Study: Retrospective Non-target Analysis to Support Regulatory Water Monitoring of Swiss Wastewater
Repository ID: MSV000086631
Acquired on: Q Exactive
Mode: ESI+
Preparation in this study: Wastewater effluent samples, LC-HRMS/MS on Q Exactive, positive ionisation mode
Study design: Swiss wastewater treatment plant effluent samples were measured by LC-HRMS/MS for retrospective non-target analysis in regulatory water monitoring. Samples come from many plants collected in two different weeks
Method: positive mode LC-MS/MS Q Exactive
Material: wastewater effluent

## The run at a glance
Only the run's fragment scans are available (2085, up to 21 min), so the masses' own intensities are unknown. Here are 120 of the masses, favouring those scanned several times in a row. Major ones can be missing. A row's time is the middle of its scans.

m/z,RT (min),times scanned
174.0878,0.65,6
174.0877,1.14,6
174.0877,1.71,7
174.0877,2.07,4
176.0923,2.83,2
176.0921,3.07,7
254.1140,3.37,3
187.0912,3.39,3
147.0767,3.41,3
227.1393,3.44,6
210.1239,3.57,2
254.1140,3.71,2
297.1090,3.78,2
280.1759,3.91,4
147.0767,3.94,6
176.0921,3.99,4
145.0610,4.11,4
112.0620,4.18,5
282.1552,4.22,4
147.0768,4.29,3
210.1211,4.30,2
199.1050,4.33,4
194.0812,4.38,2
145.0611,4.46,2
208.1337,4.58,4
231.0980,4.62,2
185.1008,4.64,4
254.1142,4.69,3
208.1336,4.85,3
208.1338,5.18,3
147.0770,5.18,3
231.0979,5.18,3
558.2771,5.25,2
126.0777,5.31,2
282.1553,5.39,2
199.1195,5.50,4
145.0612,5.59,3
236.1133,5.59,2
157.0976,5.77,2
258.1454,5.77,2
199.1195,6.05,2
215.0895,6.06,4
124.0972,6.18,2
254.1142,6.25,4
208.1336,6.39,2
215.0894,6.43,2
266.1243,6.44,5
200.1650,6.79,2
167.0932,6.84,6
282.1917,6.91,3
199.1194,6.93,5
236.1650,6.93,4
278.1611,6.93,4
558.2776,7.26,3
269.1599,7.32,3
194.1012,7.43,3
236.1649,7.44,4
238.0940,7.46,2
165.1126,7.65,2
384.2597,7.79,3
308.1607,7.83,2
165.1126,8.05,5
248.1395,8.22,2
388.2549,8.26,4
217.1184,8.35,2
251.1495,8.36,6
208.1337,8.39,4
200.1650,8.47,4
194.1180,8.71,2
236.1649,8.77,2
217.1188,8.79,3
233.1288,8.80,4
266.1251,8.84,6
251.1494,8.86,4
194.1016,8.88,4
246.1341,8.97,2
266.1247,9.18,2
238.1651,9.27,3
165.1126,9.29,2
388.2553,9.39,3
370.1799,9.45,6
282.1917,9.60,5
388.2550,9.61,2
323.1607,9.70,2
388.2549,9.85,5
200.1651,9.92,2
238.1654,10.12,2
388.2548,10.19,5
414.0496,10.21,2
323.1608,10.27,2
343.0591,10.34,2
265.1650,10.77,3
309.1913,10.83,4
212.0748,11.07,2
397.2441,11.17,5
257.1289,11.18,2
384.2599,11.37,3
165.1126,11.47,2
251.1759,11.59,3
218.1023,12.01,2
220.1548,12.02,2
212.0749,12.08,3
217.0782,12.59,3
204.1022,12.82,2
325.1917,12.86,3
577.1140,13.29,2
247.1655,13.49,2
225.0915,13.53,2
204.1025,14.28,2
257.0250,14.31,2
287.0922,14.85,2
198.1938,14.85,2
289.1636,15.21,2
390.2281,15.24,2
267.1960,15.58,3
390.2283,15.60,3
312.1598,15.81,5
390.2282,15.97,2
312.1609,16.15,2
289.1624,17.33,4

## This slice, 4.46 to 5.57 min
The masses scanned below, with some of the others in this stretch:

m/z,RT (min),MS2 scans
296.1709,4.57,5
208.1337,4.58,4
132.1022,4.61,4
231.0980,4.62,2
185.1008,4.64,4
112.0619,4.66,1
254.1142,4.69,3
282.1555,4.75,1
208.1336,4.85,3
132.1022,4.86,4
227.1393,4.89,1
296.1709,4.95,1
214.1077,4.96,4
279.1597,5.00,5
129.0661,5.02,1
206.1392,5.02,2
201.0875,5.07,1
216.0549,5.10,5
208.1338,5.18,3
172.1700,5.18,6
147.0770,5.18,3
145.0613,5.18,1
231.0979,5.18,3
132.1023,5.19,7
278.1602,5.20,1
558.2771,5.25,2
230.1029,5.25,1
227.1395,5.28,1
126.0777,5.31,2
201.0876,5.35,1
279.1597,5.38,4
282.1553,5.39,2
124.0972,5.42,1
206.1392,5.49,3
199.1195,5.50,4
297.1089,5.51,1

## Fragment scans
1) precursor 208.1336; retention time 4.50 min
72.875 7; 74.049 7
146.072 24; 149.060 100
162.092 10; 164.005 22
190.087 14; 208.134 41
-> The ion is C12H18NO2+. (p = 0.99).
Peaks: m/z 149.060 C9H9O2+ loss of C3H9N; m/z 162.092 C10H12NO+ loss of C2H6O; m/z 208.134 precursor

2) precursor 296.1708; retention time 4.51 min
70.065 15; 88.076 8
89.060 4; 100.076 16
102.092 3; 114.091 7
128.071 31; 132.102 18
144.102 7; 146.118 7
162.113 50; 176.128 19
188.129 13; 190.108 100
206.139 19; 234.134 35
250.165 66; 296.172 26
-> Likely formula C12H25NO7 ([M+H]+, ion C12H26NO7+). (p = 0.99). Class: Carboxylic acids and derivatives.
Possible structures for C12H25NO7 [M+H]+ (probability): O=C(O)CN(CCOCCO)CCOCCOCCO (in silico) (17%); none of these (83%)
Peaks: m/z 70.065 C4H8N+; m/z 88.076 C4H10NO+; m/z 100.076 C5H10NO+; m/z 114.091 C6H12NO+; m/z 128.071 C6H10NO2+; m/z 132.102 C6H14NO2+; m/z 144.102 C7H14NO2+; m/z 146.118 C7H16NO2+; m/z 162.113 C7H16NO3+; m/z 176.128 C8H18NO3+; m/z 188.129 C9H18NO3+; m/z 190.108 C8H16NO4+; m/z 206.139 C9H20NO4+ loss of C3H6O3; m/z 234.134 C10H20NO5+ loss of C2H6O2; m/z 250.165 C11H24NO5+ loss of CH2O2; m/z 296.172 precursor

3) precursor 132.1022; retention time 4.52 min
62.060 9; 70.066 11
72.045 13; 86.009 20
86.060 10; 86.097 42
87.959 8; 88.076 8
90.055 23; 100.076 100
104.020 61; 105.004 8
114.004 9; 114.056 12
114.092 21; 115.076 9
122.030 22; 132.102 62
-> Likely formula C6H13NO2 ([M+H]+, ion C6H14NO2+). (p = 0.94).
Peaks: m/z 62.060 C2H8NO+ loss of C4H6O; m/z 70.066 C4H8N+ loss of C2H6O2; m/z 72.045 C3H6NO+ loss of C3H8O; m/z 86.060 C4H8NO+ loss of C2H6O; m/z 86.097 C5H12N+ loss of CH2O2; m/z 88.076 C4H10NO+ loss of C2H4O; m/z 90.055 C3H8NO2+ loss of C3H6; m/z 100.076 C5H10NO+ loss of CH4O; m/z 114.092 C6H12NO+ loss of H2O; m/z 115.076 C6H11O2+ loss of NH3; m/z 132.102 precursor

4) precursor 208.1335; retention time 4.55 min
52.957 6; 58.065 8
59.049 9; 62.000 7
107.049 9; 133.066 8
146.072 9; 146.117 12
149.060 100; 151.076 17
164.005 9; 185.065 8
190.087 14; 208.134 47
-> The ion is C12H18NO2+. (p = 0.99).
Peaks: m/z 58.065 C3H8N+; m/z 59.049 C3H7O+; m/z 107.049 C7H7O+; m/z 133.066 C9H9O+ loss of C3H9NO; m/z 149.060 C9H9O2+ loss of C3H9N; m/z 151.076 C9H11O2+ loss of C3H7N; m/z 208.134 precursor

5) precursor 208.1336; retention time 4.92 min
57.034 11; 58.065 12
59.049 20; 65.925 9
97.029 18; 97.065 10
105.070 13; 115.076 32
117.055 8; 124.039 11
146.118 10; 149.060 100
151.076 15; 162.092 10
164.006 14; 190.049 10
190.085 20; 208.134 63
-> The ion is C12H18NO2+. (p = 0.99).
Possible structures for C12H18NO2 [M]+ (probability): CC(=O)OC(c1ccccc1)[N+](C)(C)C (in silico) (12%); CC(=O)Oc1cccc(C[N+](C)(C)C)c1 (in silico) (6%); Benzoylcholine, C[N+](C)(C)CCOC(=O)c1ccccc1 (3%); none of these (79%)
Peaks: m/z 57.034 C3H5O+; m/z 58.065 C3H8N+; m/z 59.049 C3H7O+; m/z 97.029 C5H5O2+; m/z 97.065 C6H9O+; m/z 105.070 C8H9+; m/z 115.076 C6H11O2+ loss of C6H7N; m/z 124.039 C6H6NO2+ loss of C6H12; m/z 149.060 C9H9O2+ loss of C3H9N; m/z 151.076 C9H11O2+ loss of C3H7N; m/z 162.092 C10H12NO+ loss of C2H6O; m/z 208.134 precursor

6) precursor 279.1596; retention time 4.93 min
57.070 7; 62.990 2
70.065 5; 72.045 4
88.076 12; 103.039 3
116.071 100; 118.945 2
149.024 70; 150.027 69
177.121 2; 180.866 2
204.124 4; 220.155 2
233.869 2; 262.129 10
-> Likely formula C16H22O4 ([M+H]+, ion C16H23O4+). Some main peaks are unassigned, so the spectrum may be mixed.

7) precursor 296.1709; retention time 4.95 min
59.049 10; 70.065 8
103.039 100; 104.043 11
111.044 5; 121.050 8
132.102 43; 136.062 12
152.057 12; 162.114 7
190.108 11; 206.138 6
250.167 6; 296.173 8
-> Likely formula C12H25NO7 ([M+H]+, ion C12H26NO7+). (p = 0.90). Class: Carboxylic acids and derivatives.
Peaks: m/z 59.049 C3H7O+; m/z 70.065 C4H8N+; m/z 103.039 C4H7O3+; m/z 111.044 C6H7O2+; m/z 121.050 C4H9O4+; m/z 132.102 C6H14NO2+; m/z 162.114 C7H16NO3+; m/z 190.108 C8H16NO4+; m/z 296.173 precursor

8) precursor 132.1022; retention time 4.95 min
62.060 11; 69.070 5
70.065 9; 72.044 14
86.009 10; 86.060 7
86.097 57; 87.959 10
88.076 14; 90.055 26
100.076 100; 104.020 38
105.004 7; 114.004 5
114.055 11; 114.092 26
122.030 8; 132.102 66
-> Likely formula C6H13NO2 ([M+H]+, ion C6H14NO2+). (p = 0.99).
Possible structures for C6H13NO2 [M+H]+ (probability): Leucine, CC(C)CC(N)C(=O)O (13%); NAE 4:0, CCCC(=O)NCCO (5%); N-(2-hydroxyethyl)-2-methylpropanamide, CC(C)C(=O)NCCO (3%); none of these (79%)
Peaks: m/z 62.060 C2H8NO+ loss of C4H6O; m/z 69.070 C5H9+ loss of CH5NO2; m/z 70.065 C4H8N+ loss of C2H6O2; m/z 72.044 C3H6NO+ loss of C3H8O; m/z 86.060 C4H8NO+ loss of C2H6O; m/z 86.097 C5H12N+ loss of CH2O2; m/z 88.076 C4H10NO+ loss of C2H4O; m/z 90.055 C3H8NO2+ loss of C3H6; m/z 100.076 C5H10NO+ loss of CH4O; m/z 114.092 C6H12NO+ loss of H2O; m/z 132.102 precursor

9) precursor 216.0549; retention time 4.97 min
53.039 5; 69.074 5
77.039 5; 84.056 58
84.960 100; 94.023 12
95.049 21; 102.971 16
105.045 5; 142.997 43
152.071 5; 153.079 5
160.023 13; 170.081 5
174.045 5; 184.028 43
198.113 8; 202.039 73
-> Precursor loses CH4O to 184.028. Fragments with one fitting formula: 95.049 C6H7O+, 84.056 C3H6N3+. Formula: undetermined. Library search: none.

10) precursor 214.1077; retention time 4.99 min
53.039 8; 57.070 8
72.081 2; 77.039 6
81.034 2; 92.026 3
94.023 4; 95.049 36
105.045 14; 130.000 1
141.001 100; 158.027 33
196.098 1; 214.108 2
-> Fragments with one fitting formula: 105.045 C6H5N2+, 95.049 C6H7O+, 77.039 C6H5+, 57.070 C4H9+, 53.039 C4H5+. Formula: undetermined. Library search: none.

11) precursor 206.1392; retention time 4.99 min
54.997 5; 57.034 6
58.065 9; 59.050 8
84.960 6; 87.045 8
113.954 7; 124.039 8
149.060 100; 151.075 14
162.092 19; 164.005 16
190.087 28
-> Fragments with one fitting formula: 87.045 C4H7O2+, 59.050 C3H7O+, 58.065 C3H8N+, 57.034 C3H5O+. Formula: undetermined. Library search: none.

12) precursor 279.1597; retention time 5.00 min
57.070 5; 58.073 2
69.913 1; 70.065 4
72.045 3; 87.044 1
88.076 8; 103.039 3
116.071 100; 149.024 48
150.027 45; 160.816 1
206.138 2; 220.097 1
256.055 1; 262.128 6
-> Likely formula C16H22O4 ([M+H]+, ion C16H23O4+). Some main peaks are unassigned, so the spectrum may be mixed.

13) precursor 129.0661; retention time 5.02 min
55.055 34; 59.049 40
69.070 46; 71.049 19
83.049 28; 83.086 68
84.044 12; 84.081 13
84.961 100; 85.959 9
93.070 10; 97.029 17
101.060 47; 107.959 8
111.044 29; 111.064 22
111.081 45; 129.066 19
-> The ion is C5H9N2O2+.

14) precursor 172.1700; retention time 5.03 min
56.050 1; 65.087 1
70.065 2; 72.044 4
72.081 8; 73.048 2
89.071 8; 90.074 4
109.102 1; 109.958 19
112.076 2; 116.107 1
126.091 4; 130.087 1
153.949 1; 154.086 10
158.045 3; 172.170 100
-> Tentative composition C10H22NO+.

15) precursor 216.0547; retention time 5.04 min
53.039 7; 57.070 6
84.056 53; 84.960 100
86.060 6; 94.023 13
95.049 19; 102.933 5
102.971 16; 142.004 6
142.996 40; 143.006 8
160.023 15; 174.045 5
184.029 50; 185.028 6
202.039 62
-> Precursor loses CH4O to 184.029. Fragments with one fitting formula: 95.049 C6H7O+, 86.060 C4H8NO+, 84.056 C3H6N3+, 57.070 C4H9+, 53.039 C4H5+. Formula: undetermined. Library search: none.

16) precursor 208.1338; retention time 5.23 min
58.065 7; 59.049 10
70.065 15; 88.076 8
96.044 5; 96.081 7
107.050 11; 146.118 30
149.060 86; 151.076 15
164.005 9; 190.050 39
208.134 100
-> The ion is C12H18NO2+. (p = 0.99).
Possible structures for C12H18NO2 [M]+ (probability): CC(=O)OC(c1ccccc1)[N+](C)(C)C (in silico) (12%); CC(=O)Oc1cccc(C[N+](C)(C)C)c1 (in silico) (6%); Benzoylcholine, C[N+](C)(C)CCOC(=O)c1ccccc1 (3%); none of these (79%)
Peaks: m/z 58.065 C3H8N+; m/z 59.049 C3H7O+; m/z 70.065 C4H8N+; m/z 88.076 C4H10NO+; m/z 96.044 C5H6NO+; m/z 96.081 C6H10N+; m/z 107.050 C7H7O+; m/z 149.060 C9H9O2+ loss of C3H9N; m/z 151.076 C9H11O2+ loss of C3H7N; m/z 208.134 precursor

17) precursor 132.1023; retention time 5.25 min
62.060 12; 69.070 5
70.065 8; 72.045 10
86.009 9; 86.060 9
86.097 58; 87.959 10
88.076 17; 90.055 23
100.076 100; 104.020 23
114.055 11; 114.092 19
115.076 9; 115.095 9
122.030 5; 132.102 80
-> The ion is C6H14NO2+. May be an in-source fragment. (p = 1.00).
Peaks: m/z 62.060 C2H8NO+ loss of C4H6O; m/z 69.070 C5H9+ loss of CH5NO2; m/z 70.065 C4H8N+ loss of C2H6O2; m/z 72.045 C3H6NO+ loss of C3H8O; m/z 86.060 C4H8NO+ loss of C2H6O; m/z 86.097 C5H12N+ loss of CH2O2; m/z 88.076 C4H10NO+ loss of C2H4O; m/z 90.055 C3H8NO2+ loss of C3H6; m/z 100.076 C5H10NO+ loss of CH4O; m/z 114.092 C6H12NO+ loss of H2O; m/z 115.076 C6H11O2+ loss of NH3; m/z 132.102 precursor

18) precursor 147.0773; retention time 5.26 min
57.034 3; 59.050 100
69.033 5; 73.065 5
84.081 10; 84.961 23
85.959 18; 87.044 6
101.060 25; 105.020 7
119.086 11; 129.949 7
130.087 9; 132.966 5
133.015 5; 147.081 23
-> The ion is C5H11N2O3+. (p = 0.92).
Peaks: m/z 59.050 C3H7O+ loss of C2H4N2O2; m/z 69.033 C4H5O+ loss of CH6N2O2; m/z 73.065 C4H9O+ loss of CH2N2O2; m/z 87.044 C4H7O2+ loss of CH4N2O

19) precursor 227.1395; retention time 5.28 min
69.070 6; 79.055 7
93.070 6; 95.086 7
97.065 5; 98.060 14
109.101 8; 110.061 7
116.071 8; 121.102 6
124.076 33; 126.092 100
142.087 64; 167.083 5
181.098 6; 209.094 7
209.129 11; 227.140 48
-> Likely formula C11H18N2O3 ([M+H]+, ion C11H19N2O3+). (p = 0.80).
Possible structures for C11H18N2O3 [M+H]+ (probability): O=C1CCCN1CCCN1CC(O)CC1=O (34%); none of these (66%)
Peaks: m/z 69.070 C5H9+; m/z 79.055 C6H7+; m/z 93.070 C7H9+; m/z 95.086 C7H11+; m/z 97.065 C6H9O+; m/z 98.060 C5H8NO+; m/z 109.101 C8H13+; m/z 110.061 C6H8NO+; m/z 116.071 C5H10NO2+; m/z 121.102 C9H13+; m/z 124.076 C7H10NO+; m/z 126.092 C7H12NO+; m/z 142.087 C7H12NO2+ loss of C4H7NO; m/z 167.083 C8H11N2O2+ loss of C3H8O; m/z 181.098 C9H13N2O2+ loss of C2H6O; m/z 209.129 C11H17N2O2+ loss of H2O; m/z 227.140 precursor

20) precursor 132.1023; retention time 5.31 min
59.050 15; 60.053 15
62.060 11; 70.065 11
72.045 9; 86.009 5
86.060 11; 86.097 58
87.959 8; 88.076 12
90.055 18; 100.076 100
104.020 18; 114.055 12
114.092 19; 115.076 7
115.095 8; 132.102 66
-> The ion is C6H14NO2+. May be an in-source fragment. (p = 1.00).
Peaks: m/z 59.050 C3H7O+ loss of C3H7NO; m/z 62.060 C2H8NO+ loss of C4H6O; m/z 70.065 C4H8N+ loss of C2H6O2; m/z 72.045 C3H6NO+ loss of C3H8O; m/z 86.060 C4H8NO+ loss of C2H6O; m/z 86.097 C5H12N+ loss of CH2O2; m/z 88.076 C4H10NO+ loss of C2H4O; m/z 90.055 C3H8NO2+ loss of C3H6; m/z 100.076 C5H10NO+ loss of CH4O; m/z 114.092 C6H12NO+ loss of H2O; m/z 115.076 C6H11O2+ loss of NH3; m/z 132.102 precursor

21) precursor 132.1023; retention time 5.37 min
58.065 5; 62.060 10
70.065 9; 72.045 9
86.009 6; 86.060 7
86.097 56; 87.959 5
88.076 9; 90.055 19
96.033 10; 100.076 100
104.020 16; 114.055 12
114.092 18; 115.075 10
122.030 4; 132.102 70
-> The ion is C6H14NO2+. May be an in-source fragment. (p = 1.00).
Peaks: m/z 58.065 C3H8N+ loss of C3H6O2; m/z 62.060 C2H8NO+ loss of C4H6O; m/z 70.065 C4H8N+ loss of C2H6O2; m/z 72.045 C3H6NO+ loss of C3H8O; m/z 86.060 C4H8NO+ loss of C2H6O; m/z 86.097 C5H12N+ loss of CH2O2; m/z 88.076 C4H10NO+ loss of C2H4O; m/z 90.055 C3H8NO2+ loss of C3H6; m/z 100.076 C5H10NO+ loss of CH4O; m/z 114.092 C6H12NO+ loss of H2O; m/z 115.075 C6H11O2+ loss of NH3; m/z 132.102 precursor

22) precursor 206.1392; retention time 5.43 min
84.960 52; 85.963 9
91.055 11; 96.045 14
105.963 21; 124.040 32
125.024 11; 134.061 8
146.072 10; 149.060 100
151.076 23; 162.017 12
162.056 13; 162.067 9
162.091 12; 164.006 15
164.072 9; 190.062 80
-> Tentative composition C9H20NO4+. A better scan would help confirm this. Some main peaks are unassigned, so the spectrum may be mixed.

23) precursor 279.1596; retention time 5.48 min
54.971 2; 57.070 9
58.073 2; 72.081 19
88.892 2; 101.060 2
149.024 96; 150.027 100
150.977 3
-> The ion is C16H23O4+. Some main peaks are unassigned, so the spectrum may be mixed.

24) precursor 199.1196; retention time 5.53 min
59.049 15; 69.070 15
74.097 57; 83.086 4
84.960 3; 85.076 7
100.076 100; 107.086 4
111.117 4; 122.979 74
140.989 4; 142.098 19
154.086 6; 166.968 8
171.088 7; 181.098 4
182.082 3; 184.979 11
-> Likely formula C8H14N4O2 ([M+H]+, ion C8H15N4O2+). (p = 0.86).
Peaks: m/z 59.049 C3H7O+; m/z 69.070 C5H9+; m/z 74.097 C4H12N+; m/z 83.086 C6H11+; m/z 85.076 C4H9N2+; m/z 100.076 C5H10NO+ loss of C3H5N3O; m/z 142.098 C6H12N3O+ loss of C2H3NO; m/z 171.088 C6H11N4O2+ loss of C2H4

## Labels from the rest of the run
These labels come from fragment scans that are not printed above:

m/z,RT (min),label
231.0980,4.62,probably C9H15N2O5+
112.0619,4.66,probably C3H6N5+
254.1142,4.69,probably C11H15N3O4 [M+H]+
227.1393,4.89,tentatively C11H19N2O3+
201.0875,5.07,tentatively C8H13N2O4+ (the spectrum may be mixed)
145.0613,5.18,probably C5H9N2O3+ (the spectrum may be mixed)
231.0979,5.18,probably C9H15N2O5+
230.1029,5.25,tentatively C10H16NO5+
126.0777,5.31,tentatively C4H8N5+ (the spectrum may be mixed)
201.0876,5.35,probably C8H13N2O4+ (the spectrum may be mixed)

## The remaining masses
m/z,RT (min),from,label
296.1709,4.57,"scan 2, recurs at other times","probably C12H25NO7 [M+H]+ (perhaps background, or a peak's tail)"
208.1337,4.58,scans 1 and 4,C12H18NO2+
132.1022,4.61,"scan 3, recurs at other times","probably C6H13NO2 [M+H]+ (perhaps background, or a peak's tail)"
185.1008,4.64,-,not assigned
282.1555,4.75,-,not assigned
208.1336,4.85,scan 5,C12H18NO2+
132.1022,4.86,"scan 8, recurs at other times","probably C6H13NO2 [M+H]+ (perhaps background, or a peak's tail)"
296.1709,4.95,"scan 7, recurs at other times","probably C12H25NO7 [M+H]+ (perhaps background, or a peak's tail)"
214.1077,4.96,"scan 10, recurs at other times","not assigned (perhaps background, or a peak's tail)"
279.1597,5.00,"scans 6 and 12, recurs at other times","probably C16H22O4 [M+H]+ (the spectrum may be mixed) (perhaps background, or a peak's tail)"
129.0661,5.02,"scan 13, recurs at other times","probably C5H9N2O2+ (perhaps background, or a peak's tail)"
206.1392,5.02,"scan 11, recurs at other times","not assigned (perhaps background, or a peak's tail)"
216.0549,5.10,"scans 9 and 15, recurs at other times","not assigned (perhaps background, or a peak's tail)"
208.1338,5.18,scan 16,C12H18NO2+
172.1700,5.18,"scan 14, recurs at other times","tentatively C10H22NO+ (perhaps background, or a peak's tail)"
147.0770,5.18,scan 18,C5H11N2O3+
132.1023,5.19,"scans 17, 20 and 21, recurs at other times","C6H14NO2+ (perhaps background, or a peak's tail)"
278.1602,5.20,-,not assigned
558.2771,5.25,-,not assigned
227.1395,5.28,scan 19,probably C11H18N2O3 [M+H]+
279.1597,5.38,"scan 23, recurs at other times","probably C16H23O4+ (the spectrum may be mixed) (perhaps background, or a peak's tail)"
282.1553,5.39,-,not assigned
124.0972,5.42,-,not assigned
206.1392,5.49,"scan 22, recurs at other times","tentatively C9H20NO4+ (the spectrum may be mixed) (perhaps background, or a peak's tail)"
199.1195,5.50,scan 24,probably C8H14N4O2 [M+H]+
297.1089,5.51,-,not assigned